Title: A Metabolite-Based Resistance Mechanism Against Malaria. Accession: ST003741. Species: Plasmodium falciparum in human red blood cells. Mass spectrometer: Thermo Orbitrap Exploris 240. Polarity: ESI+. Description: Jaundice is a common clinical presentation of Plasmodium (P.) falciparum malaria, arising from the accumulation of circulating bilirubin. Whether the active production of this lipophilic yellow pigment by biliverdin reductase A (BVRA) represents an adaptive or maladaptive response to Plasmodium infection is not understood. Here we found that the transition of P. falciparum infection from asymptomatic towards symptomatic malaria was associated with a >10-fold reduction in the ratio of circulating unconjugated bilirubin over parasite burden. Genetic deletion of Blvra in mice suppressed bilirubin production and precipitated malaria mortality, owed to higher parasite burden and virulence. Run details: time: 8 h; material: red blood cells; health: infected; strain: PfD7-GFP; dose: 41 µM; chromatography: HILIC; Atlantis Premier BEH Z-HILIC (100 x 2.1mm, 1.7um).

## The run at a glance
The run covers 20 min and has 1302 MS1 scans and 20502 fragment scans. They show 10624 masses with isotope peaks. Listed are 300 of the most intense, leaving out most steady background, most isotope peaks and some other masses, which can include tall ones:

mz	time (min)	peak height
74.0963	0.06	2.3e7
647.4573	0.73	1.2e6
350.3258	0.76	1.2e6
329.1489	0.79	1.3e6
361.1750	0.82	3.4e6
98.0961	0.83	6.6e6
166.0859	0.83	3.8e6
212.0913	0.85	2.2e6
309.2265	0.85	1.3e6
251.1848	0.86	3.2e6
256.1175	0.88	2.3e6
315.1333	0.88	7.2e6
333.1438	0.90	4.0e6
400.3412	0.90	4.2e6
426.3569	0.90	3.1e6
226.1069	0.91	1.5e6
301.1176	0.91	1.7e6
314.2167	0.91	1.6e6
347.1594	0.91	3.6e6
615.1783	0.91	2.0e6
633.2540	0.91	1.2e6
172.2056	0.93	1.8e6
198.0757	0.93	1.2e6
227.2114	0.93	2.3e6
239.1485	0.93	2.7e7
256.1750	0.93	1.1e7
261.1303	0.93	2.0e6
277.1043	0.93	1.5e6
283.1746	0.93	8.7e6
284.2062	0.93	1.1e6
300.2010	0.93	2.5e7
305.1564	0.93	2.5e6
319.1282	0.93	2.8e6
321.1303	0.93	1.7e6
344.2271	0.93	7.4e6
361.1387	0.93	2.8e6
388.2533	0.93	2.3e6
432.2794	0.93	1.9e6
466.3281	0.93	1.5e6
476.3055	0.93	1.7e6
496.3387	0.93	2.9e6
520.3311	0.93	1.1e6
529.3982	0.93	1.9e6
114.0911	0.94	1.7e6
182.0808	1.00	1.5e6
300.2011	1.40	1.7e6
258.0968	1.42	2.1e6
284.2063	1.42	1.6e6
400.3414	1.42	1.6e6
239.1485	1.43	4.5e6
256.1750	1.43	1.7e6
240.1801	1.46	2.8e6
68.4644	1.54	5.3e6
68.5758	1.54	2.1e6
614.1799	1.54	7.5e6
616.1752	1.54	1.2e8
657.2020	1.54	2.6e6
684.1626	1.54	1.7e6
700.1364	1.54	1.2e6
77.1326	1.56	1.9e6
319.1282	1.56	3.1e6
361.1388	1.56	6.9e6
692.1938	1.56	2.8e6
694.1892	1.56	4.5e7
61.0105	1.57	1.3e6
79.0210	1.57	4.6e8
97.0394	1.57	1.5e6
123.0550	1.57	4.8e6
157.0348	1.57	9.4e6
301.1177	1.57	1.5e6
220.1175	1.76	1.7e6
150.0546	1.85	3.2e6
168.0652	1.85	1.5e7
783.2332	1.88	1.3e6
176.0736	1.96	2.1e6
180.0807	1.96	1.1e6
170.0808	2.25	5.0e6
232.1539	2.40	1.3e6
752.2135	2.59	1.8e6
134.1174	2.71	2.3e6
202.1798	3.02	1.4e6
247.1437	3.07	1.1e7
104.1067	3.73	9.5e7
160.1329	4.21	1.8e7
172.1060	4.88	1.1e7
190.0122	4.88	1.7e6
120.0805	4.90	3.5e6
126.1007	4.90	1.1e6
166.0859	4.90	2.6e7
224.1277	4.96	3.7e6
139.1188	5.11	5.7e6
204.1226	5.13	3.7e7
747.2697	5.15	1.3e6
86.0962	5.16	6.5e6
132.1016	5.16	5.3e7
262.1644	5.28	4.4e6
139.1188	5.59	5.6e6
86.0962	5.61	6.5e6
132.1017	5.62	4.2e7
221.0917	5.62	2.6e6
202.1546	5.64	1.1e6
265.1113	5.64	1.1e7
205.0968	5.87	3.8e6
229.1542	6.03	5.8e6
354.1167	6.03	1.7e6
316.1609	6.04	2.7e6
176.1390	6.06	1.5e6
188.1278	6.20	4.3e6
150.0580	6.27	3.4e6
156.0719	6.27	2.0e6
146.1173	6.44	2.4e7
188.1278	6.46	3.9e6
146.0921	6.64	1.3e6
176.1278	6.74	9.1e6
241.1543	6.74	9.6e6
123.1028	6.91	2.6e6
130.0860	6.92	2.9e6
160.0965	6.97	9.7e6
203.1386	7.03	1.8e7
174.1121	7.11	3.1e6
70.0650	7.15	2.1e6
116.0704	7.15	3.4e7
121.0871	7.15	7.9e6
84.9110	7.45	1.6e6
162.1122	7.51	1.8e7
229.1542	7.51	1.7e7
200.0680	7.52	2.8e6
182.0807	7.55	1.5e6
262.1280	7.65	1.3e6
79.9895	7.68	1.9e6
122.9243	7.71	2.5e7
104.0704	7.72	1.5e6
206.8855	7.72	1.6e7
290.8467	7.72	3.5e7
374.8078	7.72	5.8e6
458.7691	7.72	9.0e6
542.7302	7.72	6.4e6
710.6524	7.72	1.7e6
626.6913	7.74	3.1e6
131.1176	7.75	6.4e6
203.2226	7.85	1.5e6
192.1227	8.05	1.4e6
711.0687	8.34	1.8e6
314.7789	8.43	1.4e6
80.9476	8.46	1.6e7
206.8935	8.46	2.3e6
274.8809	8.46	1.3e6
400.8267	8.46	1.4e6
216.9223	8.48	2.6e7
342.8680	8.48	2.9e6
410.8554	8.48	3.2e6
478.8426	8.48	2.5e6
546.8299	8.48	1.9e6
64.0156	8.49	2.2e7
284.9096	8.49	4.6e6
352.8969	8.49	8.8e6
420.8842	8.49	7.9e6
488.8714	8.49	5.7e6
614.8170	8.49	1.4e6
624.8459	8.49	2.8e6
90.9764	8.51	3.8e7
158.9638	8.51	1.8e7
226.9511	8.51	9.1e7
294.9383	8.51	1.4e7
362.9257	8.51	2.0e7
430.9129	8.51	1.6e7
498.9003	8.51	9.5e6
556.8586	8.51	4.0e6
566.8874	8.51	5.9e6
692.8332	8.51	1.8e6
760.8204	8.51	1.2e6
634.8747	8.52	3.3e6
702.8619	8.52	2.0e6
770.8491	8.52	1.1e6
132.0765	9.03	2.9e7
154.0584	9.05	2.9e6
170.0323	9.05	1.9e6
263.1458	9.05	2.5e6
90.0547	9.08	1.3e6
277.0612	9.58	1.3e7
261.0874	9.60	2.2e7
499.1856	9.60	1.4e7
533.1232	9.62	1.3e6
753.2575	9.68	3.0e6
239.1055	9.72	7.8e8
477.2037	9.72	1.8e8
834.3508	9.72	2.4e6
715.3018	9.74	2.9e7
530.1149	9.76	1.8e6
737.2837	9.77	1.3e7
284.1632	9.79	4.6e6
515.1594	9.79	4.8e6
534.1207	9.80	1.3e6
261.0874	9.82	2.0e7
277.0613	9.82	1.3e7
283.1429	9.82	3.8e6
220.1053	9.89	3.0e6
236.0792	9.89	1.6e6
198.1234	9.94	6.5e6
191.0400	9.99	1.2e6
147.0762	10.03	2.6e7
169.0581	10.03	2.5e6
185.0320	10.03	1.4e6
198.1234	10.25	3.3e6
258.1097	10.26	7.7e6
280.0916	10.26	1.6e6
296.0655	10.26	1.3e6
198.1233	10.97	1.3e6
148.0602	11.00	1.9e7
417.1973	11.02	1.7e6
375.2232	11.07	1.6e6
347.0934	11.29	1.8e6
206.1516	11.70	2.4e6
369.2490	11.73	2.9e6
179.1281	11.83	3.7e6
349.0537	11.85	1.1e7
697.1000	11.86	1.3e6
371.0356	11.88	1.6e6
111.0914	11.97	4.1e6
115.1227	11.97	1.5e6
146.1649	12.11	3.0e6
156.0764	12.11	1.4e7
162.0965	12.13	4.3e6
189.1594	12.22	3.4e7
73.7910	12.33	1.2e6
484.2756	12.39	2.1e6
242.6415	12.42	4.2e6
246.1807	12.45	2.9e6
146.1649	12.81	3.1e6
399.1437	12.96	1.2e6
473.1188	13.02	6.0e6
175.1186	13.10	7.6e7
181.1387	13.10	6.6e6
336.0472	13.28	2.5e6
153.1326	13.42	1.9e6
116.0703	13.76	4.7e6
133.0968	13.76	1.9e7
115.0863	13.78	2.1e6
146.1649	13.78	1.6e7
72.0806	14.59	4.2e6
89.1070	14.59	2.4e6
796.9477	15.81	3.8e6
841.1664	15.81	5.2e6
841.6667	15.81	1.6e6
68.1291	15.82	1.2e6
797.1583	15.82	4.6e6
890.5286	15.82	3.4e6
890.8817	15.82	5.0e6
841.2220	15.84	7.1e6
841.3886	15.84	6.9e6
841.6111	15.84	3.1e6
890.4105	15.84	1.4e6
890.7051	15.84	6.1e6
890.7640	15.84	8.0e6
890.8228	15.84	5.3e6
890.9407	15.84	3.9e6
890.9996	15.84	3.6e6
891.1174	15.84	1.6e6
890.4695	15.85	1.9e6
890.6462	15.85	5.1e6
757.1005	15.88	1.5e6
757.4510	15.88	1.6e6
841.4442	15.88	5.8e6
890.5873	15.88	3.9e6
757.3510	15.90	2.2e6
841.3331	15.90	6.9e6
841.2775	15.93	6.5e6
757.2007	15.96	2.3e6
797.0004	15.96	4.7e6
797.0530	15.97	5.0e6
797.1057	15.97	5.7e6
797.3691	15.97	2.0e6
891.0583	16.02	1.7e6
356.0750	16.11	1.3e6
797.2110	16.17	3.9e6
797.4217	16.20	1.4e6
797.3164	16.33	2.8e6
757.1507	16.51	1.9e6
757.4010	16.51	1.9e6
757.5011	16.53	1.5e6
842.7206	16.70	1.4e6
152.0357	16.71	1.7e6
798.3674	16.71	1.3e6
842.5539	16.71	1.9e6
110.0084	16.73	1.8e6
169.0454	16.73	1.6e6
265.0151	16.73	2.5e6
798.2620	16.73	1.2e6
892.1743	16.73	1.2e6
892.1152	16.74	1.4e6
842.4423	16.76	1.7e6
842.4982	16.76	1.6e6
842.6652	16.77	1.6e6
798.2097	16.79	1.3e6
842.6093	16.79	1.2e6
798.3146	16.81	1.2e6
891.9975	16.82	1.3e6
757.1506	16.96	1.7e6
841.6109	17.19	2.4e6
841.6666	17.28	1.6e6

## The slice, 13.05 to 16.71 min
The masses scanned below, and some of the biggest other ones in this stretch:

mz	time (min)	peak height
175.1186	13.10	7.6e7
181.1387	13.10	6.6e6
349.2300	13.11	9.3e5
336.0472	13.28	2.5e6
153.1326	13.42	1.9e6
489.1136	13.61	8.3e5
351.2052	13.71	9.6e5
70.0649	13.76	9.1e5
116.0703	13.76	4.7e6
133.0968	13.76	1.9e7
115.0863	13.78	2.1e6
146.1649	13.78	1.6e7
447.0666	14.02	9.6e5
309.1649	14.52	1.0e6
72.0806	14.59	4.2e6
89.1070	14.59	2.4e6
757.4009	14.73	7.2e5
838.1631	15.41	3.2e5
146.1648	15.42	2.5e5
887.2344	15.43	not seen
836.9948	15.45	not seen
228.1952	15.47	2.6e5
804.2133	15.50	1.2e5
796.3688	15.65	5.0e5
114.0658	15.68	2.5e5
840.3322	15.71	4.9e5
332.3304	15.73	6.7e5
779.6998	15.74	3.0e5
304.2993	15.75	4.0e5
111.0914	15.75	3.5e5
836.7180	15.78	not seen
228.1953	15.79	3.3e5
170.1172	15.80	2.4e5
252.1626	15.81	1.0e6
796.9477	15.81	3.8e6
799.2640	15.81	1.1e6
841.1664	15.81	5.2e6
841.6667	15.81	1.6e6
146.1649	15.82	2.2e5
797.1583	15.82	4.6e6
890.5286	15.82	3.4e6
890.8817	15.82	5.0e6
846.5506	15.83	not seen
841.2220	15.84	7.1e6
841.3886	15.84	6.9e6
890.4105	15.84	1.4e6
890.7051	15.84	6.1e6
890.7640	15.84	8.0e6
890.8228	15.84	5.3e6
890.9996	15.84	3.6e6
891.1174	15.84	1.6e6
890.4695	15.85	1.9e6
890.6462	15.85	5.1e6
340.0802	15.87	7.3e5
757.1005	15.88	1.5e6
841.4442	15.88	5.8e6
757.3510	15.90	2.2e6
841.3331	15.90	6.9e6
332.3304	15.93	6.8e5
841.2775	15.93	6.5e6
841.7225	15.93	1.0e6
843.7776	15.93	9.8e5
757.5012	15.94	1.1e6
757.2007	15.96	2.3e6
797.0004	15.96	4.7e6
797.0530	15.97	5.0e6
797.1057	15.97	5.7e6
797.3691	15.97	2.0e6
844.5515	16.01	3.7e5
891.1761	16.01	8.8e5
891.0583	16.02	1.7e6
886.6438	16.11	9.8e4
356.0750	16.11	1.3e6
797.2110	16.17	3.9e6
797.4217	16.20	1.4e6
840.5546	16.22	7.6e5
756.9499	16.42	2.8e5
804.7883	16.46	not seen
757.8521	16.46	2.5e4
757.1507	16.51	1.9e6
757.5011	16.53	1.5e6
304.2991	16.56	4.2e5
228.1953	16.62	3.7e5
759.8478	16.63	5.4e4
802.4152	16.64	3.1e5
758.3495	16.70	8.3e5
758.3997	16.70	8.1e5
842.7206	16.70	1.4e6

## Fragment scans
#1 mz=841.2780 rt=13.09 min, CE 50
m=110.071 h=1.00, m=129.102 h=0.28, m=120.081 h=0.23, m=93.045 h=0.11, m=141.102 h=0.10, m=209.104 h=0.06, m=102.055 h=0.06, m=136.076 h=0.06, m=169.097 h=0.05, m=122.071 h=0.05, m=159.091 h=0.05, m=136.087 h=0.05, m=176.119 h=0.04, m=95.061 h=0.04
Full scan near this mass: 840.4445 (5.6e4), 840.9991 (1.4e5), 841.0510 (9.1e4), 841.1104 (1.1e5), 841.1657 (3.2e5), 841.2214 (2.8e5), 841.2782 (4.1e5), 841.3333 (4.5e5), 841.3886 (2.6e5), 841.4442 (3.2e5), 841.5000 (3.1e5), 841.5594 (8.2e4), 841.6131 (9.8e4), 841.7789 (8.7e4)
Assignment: Low-mass fragments fit 169.097 C8H13N2O2+, 141.102 C7H13N2O+, 129.102 C6H13N2O+, 120.081 C8H10N+, 110.071 C5H8N3+, 102.055 C4H8NO2+, 93.045 C5H5N2+. Possible markers: 120.081 (phenylalanine immonium), 110.071 (histidine immonium). The spectrum may be mixed.

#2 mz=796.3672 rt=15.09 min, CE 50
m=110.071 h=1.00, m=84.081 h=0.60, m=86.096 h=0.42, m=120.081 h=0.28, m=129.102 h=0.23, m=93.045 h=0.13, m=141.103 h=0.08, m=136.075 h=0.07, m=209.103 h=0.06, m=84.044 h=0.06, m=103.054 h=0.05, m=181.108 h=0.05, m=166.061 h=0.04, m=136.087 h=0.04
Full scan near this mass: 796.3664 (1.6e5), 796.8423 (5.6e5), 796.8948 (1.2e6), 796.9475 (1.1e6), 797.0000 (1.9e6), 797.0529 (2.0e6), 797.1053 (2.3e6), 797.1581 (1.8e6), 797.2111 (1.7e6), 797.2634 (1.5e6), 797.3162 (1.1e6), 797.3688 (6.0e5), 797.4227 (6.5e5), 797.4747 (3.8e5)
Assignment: Low-mass fragments fit 136.075 C8H10NO+, 129.102 C6H13N2O+, 120.081 C8H10N+, 110.071 C5H8N3+, 93.045 C5H5N2+, 86.096 C5H12N+, 84.081 C5H10N+, 84.044 C4H6NO+. Possible markers: 120.081 (phenylalanine immonium), 110.071 (histidine immonium), 86.096 (leucine or isoleucine immonium). The spectrum may be mixed.

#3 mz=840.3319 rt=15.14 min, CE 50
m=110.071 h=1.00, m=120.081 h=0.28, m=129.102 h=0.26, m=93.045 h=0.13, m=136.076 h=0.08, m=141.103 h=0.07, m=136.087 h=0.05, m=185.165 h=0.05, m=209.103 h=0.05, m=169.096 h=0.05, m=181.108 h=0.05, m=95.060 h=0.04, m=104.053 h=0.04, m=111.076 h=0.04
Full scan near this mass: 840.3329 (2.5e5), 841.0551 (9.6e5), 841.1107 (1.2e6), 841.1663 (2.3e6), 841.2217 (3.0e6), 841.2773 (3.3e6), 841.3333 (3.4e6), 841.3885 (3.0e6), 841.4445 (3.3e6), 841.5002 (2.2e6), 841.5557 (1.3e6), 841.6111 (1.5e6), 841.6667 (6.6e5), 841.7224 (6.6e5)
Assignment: Low-mass fragments fit 136.087 C7H10N3+, 136.076 C8H10NO+, 129.102 C6H13N2O+, 120.081 C8H10N+, 110.071 C5H8N3+, 93.045 C5H5N2+. Possible markers: 120.081 (phenylalanine immonium), 110.071 (histidine immonium). The spectrum may be mixed.

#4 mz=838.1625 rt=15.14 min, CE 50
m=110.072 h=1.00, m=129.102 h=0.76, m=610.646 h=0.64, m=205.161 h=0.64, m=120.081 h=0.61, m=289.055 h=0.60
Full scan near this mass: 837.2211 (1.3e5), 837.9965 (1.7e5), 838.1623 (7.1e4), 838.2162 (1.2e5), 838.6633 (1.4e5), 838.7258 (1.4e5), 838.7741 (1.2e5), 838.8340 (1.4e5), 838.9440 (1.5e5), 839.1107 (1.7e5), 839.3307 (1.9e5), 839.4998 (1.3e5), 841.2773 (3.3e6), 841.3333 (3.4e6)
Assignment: Ion formula probably C25H43N7O17P3S+. This scan alone may not settle the call. The spectrum may be mixed.
Possible structures for C25H42N7O17P3S [M+H]+ (probability):
- butanoyl-CoA, CCCC(=O)SCCNC(=O)CCNC(=O)C(O)C(C)(C)COP(=O)(O)OP(=O)(O)OCC1OC(n2cnc3c(N)ncnc32)C(O)C1OP(=O)(O)O 0.14
- none of these 0.86
Peak assignments:
- 110.072 = C5H8N3+
- 120.081 = C8H10N+
- 129.102 = C6H13N2O+
- 205.161 = C11H25OS+

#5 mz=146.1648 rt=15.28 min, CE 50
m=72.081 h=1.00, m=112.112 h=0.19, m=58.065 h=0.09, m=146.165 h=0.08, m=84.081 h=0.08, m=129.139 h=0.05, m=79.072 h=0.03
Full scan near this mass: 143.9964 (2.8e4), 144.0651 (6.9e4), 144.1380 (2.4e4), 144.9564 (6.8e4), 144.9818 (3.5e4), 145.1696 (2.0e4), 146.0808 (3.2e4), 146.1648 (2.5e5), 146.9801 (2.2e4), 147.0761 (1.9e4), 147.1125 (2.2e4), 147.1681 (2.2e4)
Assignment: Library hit: spermidine; C7H19N3; [M+H]+; NCCCCNCCCN. Class: Organonitrogen compounds.
Peak assignments:
- 58.065 = C3H8N+ loss of C4H12N2
- 72.081 = C4H10N+ from *CCCCN
- 129.139 = C7H17N2+ loss of NH3
- 146.165 = C7H20N3+ precursor

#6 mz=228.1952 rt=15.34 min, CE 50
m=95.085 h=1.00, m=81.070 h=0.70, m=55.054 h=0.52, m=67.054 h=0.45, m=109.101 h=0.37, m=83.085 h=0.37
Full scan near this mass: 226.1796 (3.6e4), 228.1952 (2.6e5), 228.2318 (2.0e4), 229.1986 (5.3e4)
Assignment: Composition C13H26NO2+; not identified further.
Peak assignments:
- 55.054 = C4H7+
- 67.054 = C5H7+
- 81.070 = C6H9+
- 83.085 = C6H11+
- 95.085 = C7H11+
- 109.101 = C8H13+

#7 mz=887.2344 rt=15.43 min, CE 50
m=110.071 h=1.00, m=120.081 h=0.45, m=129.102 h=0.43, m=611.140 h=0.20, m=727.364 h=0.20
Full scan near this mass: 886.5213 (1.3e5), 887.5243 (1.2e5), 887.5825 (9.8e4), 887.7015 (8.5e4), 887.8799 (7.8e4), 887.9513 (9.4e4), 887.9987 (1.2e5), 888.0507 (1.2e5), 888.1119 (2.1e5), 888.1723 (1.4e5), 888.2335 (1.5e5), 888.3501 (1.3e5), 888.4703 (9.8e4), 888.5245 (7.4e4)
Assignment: Low-mass fragments fit 129.102 C6H13N2O+, 120.081 C8H10N+, 110.071 C5H8N3+. Possible markers: 120.081 (phenylalanine immonium), 110.071 (histidine immonium).

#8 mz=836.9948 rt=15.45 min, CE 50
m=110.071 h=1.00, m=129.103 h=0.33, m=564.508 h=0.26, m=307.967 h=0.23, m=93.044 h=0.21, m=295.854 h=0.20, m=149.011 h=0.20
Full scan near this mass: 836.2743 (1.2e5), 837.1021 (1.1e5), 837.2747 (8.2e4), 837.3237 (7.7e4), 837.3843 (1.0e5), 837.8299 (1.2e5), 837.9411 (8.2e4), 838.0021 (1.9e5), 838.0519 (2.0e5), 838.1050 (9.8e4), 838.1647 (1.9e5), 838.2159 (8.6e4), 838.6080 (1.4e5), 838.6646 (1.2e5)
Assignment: Low-mass fragments fit 110.071 C5H8N3+, 93.044 C5H5N2+. Possible markers: 110.071 (histidine immonium).

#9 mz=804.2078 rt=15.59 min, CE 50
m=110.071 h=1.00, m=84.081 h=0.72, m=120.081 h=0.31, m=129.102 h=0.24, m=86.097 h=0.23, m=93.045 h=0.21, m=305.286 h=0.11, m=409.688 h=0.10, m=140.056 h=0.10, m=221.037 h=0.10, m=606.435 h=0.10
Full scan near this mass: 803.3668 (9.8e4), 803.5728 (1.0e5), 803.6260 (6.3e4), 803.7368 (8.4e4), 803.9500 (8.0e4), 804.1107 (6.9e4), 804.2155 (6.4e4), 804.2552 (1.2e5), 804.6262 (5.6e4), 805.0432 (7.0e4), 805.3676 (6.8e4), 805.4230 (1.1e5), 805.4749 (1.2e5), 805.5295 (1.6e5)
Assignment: Low-mass fragments fit 129.102 C6H13N2O+, 120.081 C8H10N+, 110.071 C5H8N3+, 93.045 C5H5N2+, 86.097 C5H12N+, 84.081 C5H10N+. Possible markers: 120.081 (phenylalanine immonium), 110.071 (histidine immonium), 86.097 (leucine or isoleucine immonium). The spectrum may be mixed.

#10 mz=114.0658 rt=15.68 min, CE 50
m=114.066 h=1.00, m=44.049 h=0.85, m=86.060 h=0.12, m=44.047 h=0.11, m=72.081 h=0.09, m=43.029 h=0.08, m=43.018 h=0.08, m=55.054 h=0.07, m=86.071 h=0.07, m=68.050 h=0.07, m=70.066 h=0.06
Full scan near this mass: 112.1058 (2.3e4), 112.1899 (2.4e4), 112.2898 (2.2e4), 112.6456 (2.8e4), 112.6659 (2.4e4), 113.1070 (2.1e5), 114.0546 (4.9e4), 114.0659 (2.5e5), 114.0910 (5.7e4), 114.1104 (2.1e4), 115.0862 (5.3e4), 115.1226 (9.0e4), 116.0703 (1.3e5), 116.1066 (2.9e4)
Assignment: Likely formula C4H7N3O ([M+H]+, ion C4H8N3O+).
Possible structures for C4H7N3O [M+H]+ (probability):
- Creatinine, CN1CC(=O)NC1=N 0.19
- 4-methyl-5,6-dihydro-1,2,4-triazin-3-one, CN1CCN=NC1=O 0.03
- none of these 0.78
Peak assignments:
- 43.018 = C2H3O+ loss of C2H5N3
- 44.049 = C2H6N+ loss of C2H2N2O
- 86.071 = C3H8N3+ loss of CO
- 114.066 = C4H8N3O+ precursor

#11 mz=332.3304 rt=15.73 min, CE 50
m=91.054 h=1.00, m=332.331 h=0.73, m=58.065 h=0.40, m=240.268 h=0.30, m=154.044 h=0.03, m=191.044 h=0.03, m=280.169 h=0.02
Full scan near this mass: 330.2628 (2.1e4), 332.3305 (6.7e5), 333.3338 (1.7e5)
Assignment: Benzyl-dimethyl-tetradecylammonium, CCCCCCCCCCCCCC[N+](C)(C)Cc1ccccc1 or a close isomer (C23H42N, [M]+). Likely class: Benzene and substituted derivatives.
Peak assignments:
- 58.065 = C3H8N+
- 91.054 = C7H7+
- 240.268 = C16H34N+ loss of C7H8
- 332.331 = C23H42N+ precursor

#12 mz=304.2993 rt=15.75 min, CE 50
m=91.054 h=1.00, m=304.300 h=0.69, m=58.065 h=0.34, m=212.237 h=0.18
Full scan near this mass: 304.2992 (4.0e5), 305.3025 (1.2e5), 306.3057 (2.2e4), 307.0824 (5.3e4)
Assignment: Benzododecinium, CCCCCCCCCCCC[N+](C)(C)Cc1ccccc1 or a close isomer (C21H38N, [M]+). Likely class: Benzene and substituted derivatives.
Peak assignments:
- 58.065 = C3H8N+
- 91.054 = C7H7+
- 212.237 = C14H30N+ loss of C7H8
- 304.300 = C21H38N+ precursor

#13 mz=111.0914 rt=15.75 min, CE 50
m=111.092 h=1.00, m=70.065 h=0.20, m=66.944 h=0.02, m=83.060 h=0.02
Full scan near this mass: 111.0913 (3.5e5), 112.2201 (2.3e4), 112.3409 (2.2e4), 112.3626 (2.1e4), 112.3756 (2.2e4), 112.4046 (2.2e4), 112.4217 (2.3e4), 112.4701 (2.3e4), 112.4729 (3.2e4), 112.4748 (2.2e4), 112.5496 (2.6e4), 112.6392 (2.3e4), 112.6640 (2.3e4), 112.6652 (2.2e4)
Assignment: Composition C6H11N2+; not identified further.
Peak assignments:
- 70.065 = C4H8N+ loss of C2H3N
- 83.060 = C4H7N2+ loss of C2H4
- 111.092 = C6H11N2+ precursor

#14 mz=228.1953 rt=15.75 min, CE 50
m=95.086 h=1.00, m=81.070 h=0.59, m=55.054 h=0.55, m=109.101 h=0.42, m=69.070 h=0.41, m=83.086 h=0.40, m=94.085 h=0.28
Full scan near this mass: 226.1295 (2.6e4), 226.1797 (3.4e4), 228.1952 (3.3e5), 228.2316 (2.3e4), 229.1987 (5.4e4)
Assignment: Composition C13H26NO2+; not identified further.
Peak assignments:
- 55.054 = C4H7+
- 69.070 = C5H9+
- 81.070 = C6H9+
- 83.086 = C6H11+
- 95.086 = C7H11+
- 109.101 = C8H13+

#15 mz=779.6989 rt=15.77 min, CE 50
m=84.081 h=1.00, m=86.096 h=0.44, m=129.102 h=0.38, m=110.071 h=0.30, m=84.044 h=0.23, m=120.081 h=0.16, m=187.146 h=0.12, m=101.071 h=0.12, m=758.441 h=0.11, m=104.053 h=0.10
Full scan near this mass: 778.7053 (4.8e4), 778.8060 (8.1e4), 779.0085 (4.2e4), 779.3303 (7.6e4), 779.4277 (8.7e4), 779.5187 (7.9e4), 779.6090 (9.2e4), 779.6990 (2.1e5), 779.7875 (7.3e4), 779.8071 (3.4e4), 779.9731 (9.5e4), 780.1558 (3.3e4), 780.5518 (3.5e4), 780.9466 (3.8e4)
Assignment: Low-mass fragments fit 129.102 C6H13N2O+, 120.081 C8H10N+, 110.071 C5H8N3+, 101.071 C4H9N2O+, 86.096 C5H12N+, 84.081 C5H10N+, 84.044 C4H6NO+. Possible markers: 120.081 (phenylalanine immonium), 110.071 (histidine immonium), 86.096 (leucine or isoleucine immonium). The spectrum may be mixed.

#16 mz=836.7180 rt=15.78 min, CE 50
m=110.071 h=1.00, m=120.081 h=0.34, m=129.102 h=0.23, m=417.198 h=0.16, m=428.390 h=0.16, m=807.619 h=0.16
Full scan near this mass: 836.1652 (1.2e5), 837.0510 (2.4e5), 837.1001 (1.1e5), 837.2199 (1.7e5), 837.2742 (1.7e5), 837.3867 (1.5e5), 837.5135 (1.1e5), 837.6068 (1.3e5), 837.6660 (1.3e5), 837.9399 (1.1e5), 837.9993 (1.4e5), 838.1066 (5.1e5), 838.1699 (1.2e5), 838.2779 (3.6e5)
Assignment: Low-mass fragments fit 129.102 C6H13N2O+, 120.081 C8H10N+, 110.071 C5H8N3+. Possible markers: 120.081 (phenylalanine immonium), 110.071 (histidine immonium).

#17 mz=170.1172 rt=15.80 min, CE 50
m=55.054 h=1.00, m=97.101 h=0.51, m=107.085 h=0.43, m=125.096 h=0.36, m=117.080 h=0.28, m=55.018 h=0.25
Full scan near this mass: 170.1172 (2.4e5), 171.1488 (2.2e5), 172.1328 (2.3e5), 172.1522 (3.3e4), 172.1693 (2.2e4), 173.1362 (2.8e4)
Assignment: Composition C9H16NO2+; not identified further.
Peak assignments:
- 55.018 = C3H3O+
- 55.054 = C4H7+
- 97.101 = C7H13+ loss of C2H3NO2
- 107.085 = C8H11+ loss of CH5NO2
- 125.096 = C8H13O+ loss of CH3NO

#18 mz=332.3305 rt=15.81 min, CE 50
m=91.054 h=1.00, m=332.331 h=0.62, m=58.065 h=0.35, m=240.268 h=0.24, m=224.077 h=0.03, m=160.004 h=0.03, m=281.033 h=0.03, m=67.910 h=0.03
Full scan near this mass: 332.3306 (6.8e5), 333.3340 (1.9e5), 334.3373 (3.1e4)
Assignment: Composition C23H42N+; not identified further. Likely class: Benzene and substituted derivatives.
Peak assignments:
- 58.065 = C3H8N+
- 91.054 = C7H7+
- 240.268 = C16H34N+ loss of C7H8
- 332.331 = C23H42N+ precursor

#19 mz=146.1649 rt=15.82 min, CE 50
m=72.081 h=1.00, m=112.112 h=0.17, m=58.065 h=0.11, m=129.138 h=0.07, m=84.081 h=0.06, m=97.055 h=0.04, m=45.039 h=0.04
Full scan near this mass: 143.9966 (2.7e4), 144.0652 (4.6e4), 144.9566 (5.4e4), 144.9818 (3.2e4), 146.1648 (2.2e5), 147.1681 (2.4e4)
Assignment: C7H19N3, seen as [M+H]+. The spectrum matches spermidine, NCCCCNCCCN (MSI level 2). Compound class: Organonitrogen compounds.
Peak assignments:
- 58.065 = C3H8N+ loss of C4H12N2
- 72.081 = C4H10N+ from *CCCCN
- 129.138 = C7H17N2+ loss of NH3

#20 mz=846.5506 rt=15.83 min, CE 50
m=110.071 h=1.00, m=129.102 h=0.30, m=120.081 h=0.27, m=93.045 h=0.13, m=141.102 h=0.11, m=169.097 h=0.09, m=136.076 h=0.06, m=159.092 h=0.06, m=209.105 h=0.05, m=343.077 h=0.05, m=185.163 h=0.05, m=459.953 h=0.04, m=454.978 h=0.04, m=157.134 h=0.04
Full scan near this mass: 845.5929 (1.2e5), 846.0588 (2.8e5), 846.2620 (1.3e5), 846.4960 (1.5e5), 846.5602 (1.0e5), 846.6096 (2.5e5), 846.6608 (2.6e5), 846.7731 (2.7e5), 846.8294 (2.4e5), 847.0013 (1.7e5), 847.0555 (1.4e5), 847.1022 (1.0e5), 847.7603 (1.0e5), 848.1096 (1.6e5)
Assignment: Low-mass fragments fit 169.097 C8H13N2O2+, 141.102 C7H13N2O+, 129.102 C6H13N2O+, 120.081 C8H10N+, 110.071 C5H8N3+, 93.045 C5H5N2+. Possible markers: 120.081 (phenylalanine immonium), 110.071 (histidine immonium).

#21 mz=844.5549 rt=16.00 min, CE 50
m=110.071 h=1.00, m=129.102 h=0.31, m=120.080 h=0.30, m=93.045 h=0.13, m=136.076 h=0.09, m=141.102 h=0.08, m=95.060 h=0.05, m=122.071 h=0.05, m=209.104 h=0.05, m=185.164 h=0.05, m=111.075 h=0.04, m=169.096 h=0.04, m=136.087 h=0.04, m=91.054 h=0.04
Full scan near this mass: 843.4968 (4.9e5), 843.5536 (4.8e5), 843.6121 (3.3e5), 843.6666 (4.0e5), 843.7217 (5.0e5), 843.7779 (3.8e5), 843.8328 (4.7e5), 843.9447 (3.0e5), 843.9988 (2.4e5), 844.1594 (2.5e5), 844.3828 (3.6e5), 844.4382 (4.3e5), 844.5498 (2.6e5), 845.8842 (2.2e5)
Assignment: Low-mass fragments fit 141.102 C7H13N2O+, 136.076 C8H10NO+, 129.102 C6H13N2O+, 122.071 C6H8N3+, 120.080 C8H10N+, 110.071 C5H8N3+, 95.060 C5H7N2+, 93.045 C5H5N2+. Possible markers: 120.080 (phenylalanine immonium), 110.071 (histidine immonium). The spectrum may be mixed.

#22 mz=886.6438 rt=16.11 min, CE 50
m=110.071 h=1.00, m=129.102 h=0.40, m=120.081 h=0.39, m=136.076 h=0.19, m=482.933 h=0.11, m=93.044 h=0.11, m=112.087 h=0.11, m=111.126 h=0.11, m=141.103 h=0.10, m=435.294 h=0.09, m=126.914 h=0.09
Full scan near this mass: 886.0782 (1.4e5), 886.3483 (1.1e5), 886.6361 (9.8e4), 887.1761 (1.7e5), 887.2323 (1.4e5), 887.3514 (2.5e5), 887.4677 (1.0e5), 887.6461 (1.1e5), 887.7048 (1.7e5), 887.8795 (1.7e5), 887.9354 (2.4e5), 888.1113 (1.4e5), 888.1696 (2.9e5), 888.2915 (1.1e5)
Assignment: Low-mass fragments fit 136.076 C8H10NO+, 129.102 C6H13N2O+, 120.081 C8H10N+, 112.087 C5H10N3+, 110.071 C5H8N3+, 93.044 C5H5N2+. Possible markers: 136.076 (tyrosine immonium), 120.081 (phenylalanine immonium), 110.071 (histidine immonium). The spectrum may be mixed.

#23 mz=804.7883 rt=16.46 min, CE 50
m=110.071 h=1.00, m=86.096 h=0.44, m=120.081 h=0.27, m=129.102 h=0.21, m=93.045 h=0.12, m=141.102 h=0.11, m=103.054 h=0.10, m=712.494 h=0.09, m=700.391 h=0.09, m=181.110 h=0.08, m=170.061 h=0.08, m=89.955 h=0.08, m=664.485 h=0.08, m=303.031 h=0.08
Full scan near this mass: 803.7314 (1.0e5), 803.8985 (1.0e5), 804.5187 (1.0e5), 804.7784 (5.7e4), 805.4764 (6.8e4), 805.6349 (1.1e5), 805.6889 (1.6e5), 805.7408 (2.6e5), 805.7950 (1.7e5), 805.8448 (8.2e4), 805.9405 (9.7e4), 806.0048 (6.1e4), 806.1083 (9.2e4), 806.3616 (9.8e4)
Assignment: Low-mass fragments fit 141.102 C7H13N2O+, 129.102 C6H13N2O+, 120.081 C8H10N+, 110.071 C5H8N3+, 103.054 C8H7+, 93.045 C5H5N2+, 86.096 C5H12N+. Possible markers: 120.081 (phenylalanine immonium), 110.071 (histidine immonium), 86.096 (leucine or isoleucine immonium).

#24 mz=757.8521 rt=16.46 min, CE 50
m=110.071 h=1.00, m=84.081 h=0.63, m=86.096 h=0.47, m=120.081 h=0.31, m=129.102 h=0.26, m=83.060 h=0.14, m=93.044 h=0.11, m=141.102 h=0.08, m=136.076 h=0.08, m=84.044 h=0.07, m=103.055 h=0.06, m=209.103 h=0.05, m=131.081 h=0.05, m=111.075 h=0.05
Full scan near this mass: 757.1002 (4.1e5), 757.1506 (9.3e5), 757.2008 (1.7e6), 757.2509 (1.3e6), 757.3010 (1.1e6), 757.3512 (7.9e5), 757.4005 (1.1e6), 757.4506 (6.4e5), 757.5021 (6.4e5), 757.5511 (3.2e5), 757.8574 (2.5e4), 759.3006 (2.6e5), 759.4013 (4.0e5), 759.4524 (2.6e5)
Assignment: Low-mass fragments fit 141.102 C7H13N2O+, 136.076 C8H10NO+, 131.081 C5H11N2O2+, 129.102 C6H13N2O+, 120.081 C8H10N+, 110.071 C5H8N3+, 103.055 C8H7+, 93.044 C5H5N2+, 86.096 C5H12N+, 84.081 C5H10N+, 84.044 C4H6NO+, 83.060 C4H7N2+. Possible markers: 120.081 (phenylalanine immonium), 110.071 (histidine immonium), 86.096 (leucine or isoleucine immonium). The spectrum may be mixed.

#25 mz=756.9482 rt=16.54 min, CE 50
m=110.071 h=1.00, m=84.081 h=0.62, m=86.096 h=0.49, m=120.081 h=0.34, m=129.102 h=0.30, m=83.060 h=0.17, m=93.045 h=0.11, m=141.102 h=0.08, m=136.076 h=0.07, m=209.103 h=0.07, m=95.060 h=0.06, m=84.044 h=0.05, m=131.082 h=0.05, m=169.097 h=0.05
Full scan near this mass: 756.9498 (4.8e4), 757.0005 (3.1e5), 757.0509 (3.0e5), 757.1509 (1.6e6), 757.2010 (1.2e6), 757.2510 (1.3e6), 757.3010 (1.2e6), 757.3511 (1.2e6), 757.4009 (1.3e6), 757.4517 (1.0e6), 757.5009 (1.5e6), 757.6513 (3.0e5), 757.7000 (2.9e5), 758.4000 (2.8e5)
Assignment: Low-mass fragments fit 141.102 C7H13N2O+, 136.076 C8H10NO+, 131.082 C5H11N2O2+, 129.102 C6H13N2O+, 120.081 C8H10N+, 110.071 C5H8N3+, 95.060 C5H7N2+, 93.045 C5H5N2+, 86.096 C5H12N+, 84.081 C5H10N+, 84.044 C4H6NO+, 83.060 C4H7N2+. Possible markers: 120.081 (phenylalanine immonium), 110.071 (histidine immonium), 86.096 (leucine or isoleucine immonium). The spectrum may be mixed.

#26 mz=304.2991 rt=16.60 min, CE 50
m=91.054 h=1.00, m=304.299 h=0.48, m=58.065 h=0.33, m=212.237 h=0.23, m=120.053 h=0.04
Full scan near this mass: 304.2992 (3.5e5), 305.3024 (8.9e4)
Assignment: Benzododecinium, CCCCCCCCCCCC[N+](C)(C)Cc1ccccc1 or a close isomer (C21H38N, [M]+). Likely class: Benzene and substituted derivatives.
Peak assignments:
- 58.065 = C3H8N+
- 91.054 = C7H7+
- 212.237 = C14H30N+ loss of C7H8
- 304.299 = C21H38N+ precursor

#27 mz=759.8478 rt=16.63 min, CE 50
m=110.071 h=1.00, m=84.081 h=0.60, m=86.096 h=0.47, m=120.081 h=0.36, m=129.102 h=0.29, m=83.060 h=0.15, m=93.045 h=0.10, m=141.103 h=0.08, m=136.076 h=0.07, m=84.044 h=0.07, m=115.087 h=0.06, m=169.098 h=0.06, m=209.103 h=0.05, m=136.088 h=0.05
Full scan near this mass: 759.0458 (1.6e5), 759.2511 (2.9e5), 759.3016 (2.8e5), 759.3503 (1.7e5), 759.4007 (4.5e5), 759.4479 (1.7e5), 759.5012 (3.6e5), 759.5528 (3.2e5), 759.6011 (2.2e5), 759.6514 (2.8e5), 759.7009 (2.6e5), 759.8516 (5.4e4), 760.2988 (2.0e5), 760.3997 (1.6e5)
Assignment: Low-mass fragments fit 136.076 C8H10NO+, 129.102 C6H13N2O+, 120.081 C8H10N+, 115.087 C5H11N2O+, 110.071 C5H8N3+, 93.045 C5H5N2+, 86.096 C5H12N+, 84.081 C5H10N+, 84.044 C4H6NO+, 83.060 C4H7N2+. Possible markers: 120.081 (phenylalanine immonium), 110.071 (histidine immonium), 86.096 (leucine or isoleucine immonium). The spectrum may be mixed.

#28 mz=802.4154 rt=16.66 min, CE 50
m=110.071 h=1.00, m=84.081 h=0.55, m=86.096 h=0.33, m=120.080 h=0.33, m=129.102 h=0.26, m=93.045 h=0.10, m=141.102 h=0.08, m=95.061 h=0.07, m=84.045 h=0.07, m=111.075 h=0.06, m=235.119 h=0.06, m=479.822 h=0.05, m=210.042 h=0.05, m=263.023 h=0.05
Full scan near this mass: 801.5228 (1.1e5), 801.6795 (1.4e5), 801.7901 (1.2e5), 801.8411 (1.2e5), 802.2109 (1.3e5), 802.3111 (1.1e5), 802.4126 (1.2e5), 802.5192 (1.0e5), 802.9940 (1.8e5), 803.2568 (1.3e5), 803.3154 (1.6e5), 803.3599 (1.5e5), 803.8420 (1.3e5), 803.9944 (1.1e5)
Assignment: Low-mass fragments fit 141.102 C7H13N2O+, 129.102 C6H13N2O+, 120.080 C8H10N+, 110.071 C5H8N3+, 95.061 C5H7N2+, 93.045 C5H5N2+, 86.096 C5H12N+, 84.081 C5H10N+, 84.045 C4H6NO+. Possible markers: 120.080 (phenylalanine immonium), 110.071 (histidine immonium), 86.096 (leucine or isoleucine immonium). The spectrum may be mixed.

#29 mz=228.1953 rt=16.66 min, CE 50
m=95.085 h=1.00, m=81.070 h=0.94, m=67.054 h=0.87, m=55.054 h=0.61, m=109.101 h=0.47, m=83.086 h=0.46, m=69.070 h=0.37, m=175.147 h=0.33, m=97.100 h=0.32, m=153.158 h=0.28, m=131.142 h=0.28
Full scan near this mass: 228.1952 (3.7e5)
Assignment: Composition C13H26NO2+; not identified further.
Peak assignments:
- 55.054 = C4H7+
- 67.054 = C5H7+
- 69.070 = C5H9+
- 81.070 = C6H9+
- 83.086 = C6H11+
- 95.085 = C7H11+
- 97.100 = C7H13+
- 109.101 = C8H13+
- 131.142 = C8H19O+ loss of C5H7NO
- 175.147 = C13H19+ loss of 2 H2O + NH3

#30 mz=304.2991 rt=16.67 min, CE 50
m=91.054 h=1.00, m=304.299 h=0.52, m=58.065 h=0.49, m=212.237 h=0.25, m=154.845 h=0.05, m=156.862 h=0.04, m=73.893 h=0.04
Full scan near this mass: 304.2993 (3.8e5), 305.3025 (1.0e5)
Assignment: Benzododecinium, CCCCCCCCCCCC[N+](C)(C)Cc1ccccc1 or a close isomer (C21H38N, [M]+). Likely class: Benzene and substituted derivatives.
Peak assignments:
- 58.065 = C3H8N+
- 91.054 = C7H7+
- 212.237 = C14H30N+ loss of C7H8
- 304.299 = C21H38N+ precursor

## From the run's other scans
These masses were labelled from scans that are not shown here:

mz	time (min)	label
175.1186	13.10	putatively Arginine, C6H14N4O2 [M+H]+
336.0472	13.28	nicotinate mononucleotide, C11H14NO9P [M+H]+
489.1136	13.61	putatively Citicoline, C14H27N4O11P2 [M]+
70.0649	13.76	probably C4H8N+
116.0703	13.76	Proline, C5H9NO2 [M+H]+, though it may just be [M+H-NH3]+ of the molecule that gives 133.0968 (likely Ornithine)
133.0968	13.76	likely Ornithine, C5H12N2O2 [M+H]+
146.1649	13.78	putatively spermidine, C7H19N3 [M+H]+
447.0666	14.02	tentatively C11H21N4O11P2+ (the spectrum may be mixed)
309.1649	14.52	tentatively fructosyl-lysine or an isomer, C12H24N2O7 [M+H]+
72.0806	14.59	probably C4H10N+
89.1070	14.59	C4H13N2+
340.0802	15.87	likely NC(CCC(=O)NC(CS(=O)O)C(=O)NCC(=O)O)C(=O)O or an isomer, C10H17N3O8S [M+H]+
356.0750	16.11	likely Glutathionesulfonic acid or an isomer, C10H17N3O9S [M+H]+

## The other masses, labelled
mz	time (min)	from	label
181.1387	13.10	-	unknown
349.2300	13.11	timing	probably [2M+H]+ of the molecule that gives 175.1186 (putatively Arginine)
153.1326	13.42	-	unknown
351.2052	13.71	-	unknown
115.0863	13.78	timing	probably [M+H-H2O]+ of the molecule that gives 133.0968 (likely Ornithine)
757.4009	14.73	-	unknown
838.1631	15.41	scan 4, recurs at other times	tentatively C25H43N7O17P3S+ (the spectrum may be mixed) (perhaps background, or a peak's tail)
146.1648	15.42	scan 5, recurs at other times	putatively spermidine, C7H19N3 [M+H]+ (perhaps background, or a peak's tail)
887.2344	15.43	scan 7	unknown
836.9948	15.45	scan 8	unknown
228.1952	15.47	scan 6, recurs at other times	C13H26NO2+ (perhaps background, or a peak's tail)
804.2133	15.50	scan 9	unknown
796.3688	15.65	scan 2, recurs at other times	unknown (perhaps background, or a peak's tail)
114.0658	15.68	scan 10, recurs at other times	probably C4H7N3O [M+H]+ (perhaps background, or a peak's tail)
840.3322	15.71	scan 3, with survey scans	probably an isotope peak of 839.9990
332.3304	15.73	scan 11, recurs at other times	Benzyl-dimethyl-tetradecylammonium or an isomer, C23H42N [M]+, usually a lab contaminant (perhaps background, or a peak's tail)
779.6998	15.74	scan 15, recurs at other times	unknown (perhaps background, or a peak's tail)
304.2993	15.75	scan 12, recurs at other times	Benzododecinium or an isomer, C21H38N [M]+, usually a lab contaminant (perhaps background, or a peak's tail)
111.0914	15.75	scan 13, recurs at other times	C6H11N2+ (perhaps background, or a peak's tail)
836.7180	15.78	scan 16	unknown
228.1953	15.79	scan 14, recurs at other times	C13H26NO2+ (perhaps background, or a peak's tail)
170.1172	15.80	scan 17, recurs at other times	C9H16NO2+ (perhaps background, or a peak's tail)
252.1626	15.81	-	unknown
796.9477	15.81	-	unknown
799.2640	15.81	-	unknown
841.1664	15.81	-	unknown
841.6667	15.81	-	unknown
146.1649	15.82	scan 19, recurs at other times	putatively spermidine, C7H19N3 [M+H]+ (perhaps background, or a peak's tail)
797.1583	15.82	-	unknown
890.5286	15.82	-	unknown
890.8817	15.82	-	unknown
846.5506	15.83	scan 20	unknown
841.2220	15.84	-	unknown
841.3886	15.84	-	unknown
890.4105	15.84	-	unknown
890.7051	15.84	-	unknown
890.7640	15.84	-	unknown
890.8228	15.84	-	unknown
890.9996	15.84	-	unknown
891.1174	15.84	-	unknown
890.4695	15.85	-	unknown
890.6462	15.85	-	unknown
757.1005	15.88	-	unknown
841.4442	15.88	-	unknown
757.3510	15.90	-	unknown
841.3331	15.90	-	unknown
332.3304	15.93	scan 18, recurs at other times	C23H42N+ (perhaps background, or a peak's tail)
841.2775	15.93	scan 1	unknown
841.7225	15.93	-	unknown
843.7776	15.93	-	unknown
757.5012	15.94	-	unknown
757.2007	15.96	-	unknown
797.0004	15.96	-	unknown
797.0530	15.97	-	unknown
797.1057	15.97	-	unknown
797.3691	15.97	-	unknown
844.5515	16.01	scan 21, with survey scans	probably an isotope peak of 843.5545
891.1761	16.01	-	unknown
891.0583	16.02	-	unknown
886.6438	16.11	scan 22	unknown
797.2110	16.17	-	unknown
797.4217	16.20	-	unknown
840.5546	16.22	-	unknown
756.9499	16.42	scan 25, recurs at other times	unknown (perhaps background, or a peak's tail)
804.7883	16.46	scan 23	unknown
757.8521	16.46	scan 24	unknown
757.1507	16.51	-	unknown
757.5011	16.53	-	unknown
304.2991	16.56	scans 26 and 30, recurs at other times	Benzododecinium or an isomer, C21H38N [M]+, usually a lab contaminant (perhaps background, or a peak's tail)
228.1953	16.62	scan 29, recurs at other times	C13H26NO2+ (perhaps background, or a peak's tail)
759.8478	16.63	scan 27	unknown
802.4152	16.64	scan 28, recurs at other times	unknown (perhaps background, or a peak's tail)
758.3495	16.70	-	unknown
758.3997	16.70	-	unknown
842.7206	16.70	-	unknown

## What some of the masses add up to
- At 13.10 min, 2 masses probably come from one molecule, putatively Arginine (C6H14N4O2): 175.1186 [M+H]+ and 349.2300 [2M+H]+.
- At 13.76 min, 2 masses probably come from one molecule, likely Ornithine (C5H12N2O2): 133.0968 [M+H]+ and 115.0863 [M+H-H2O]+.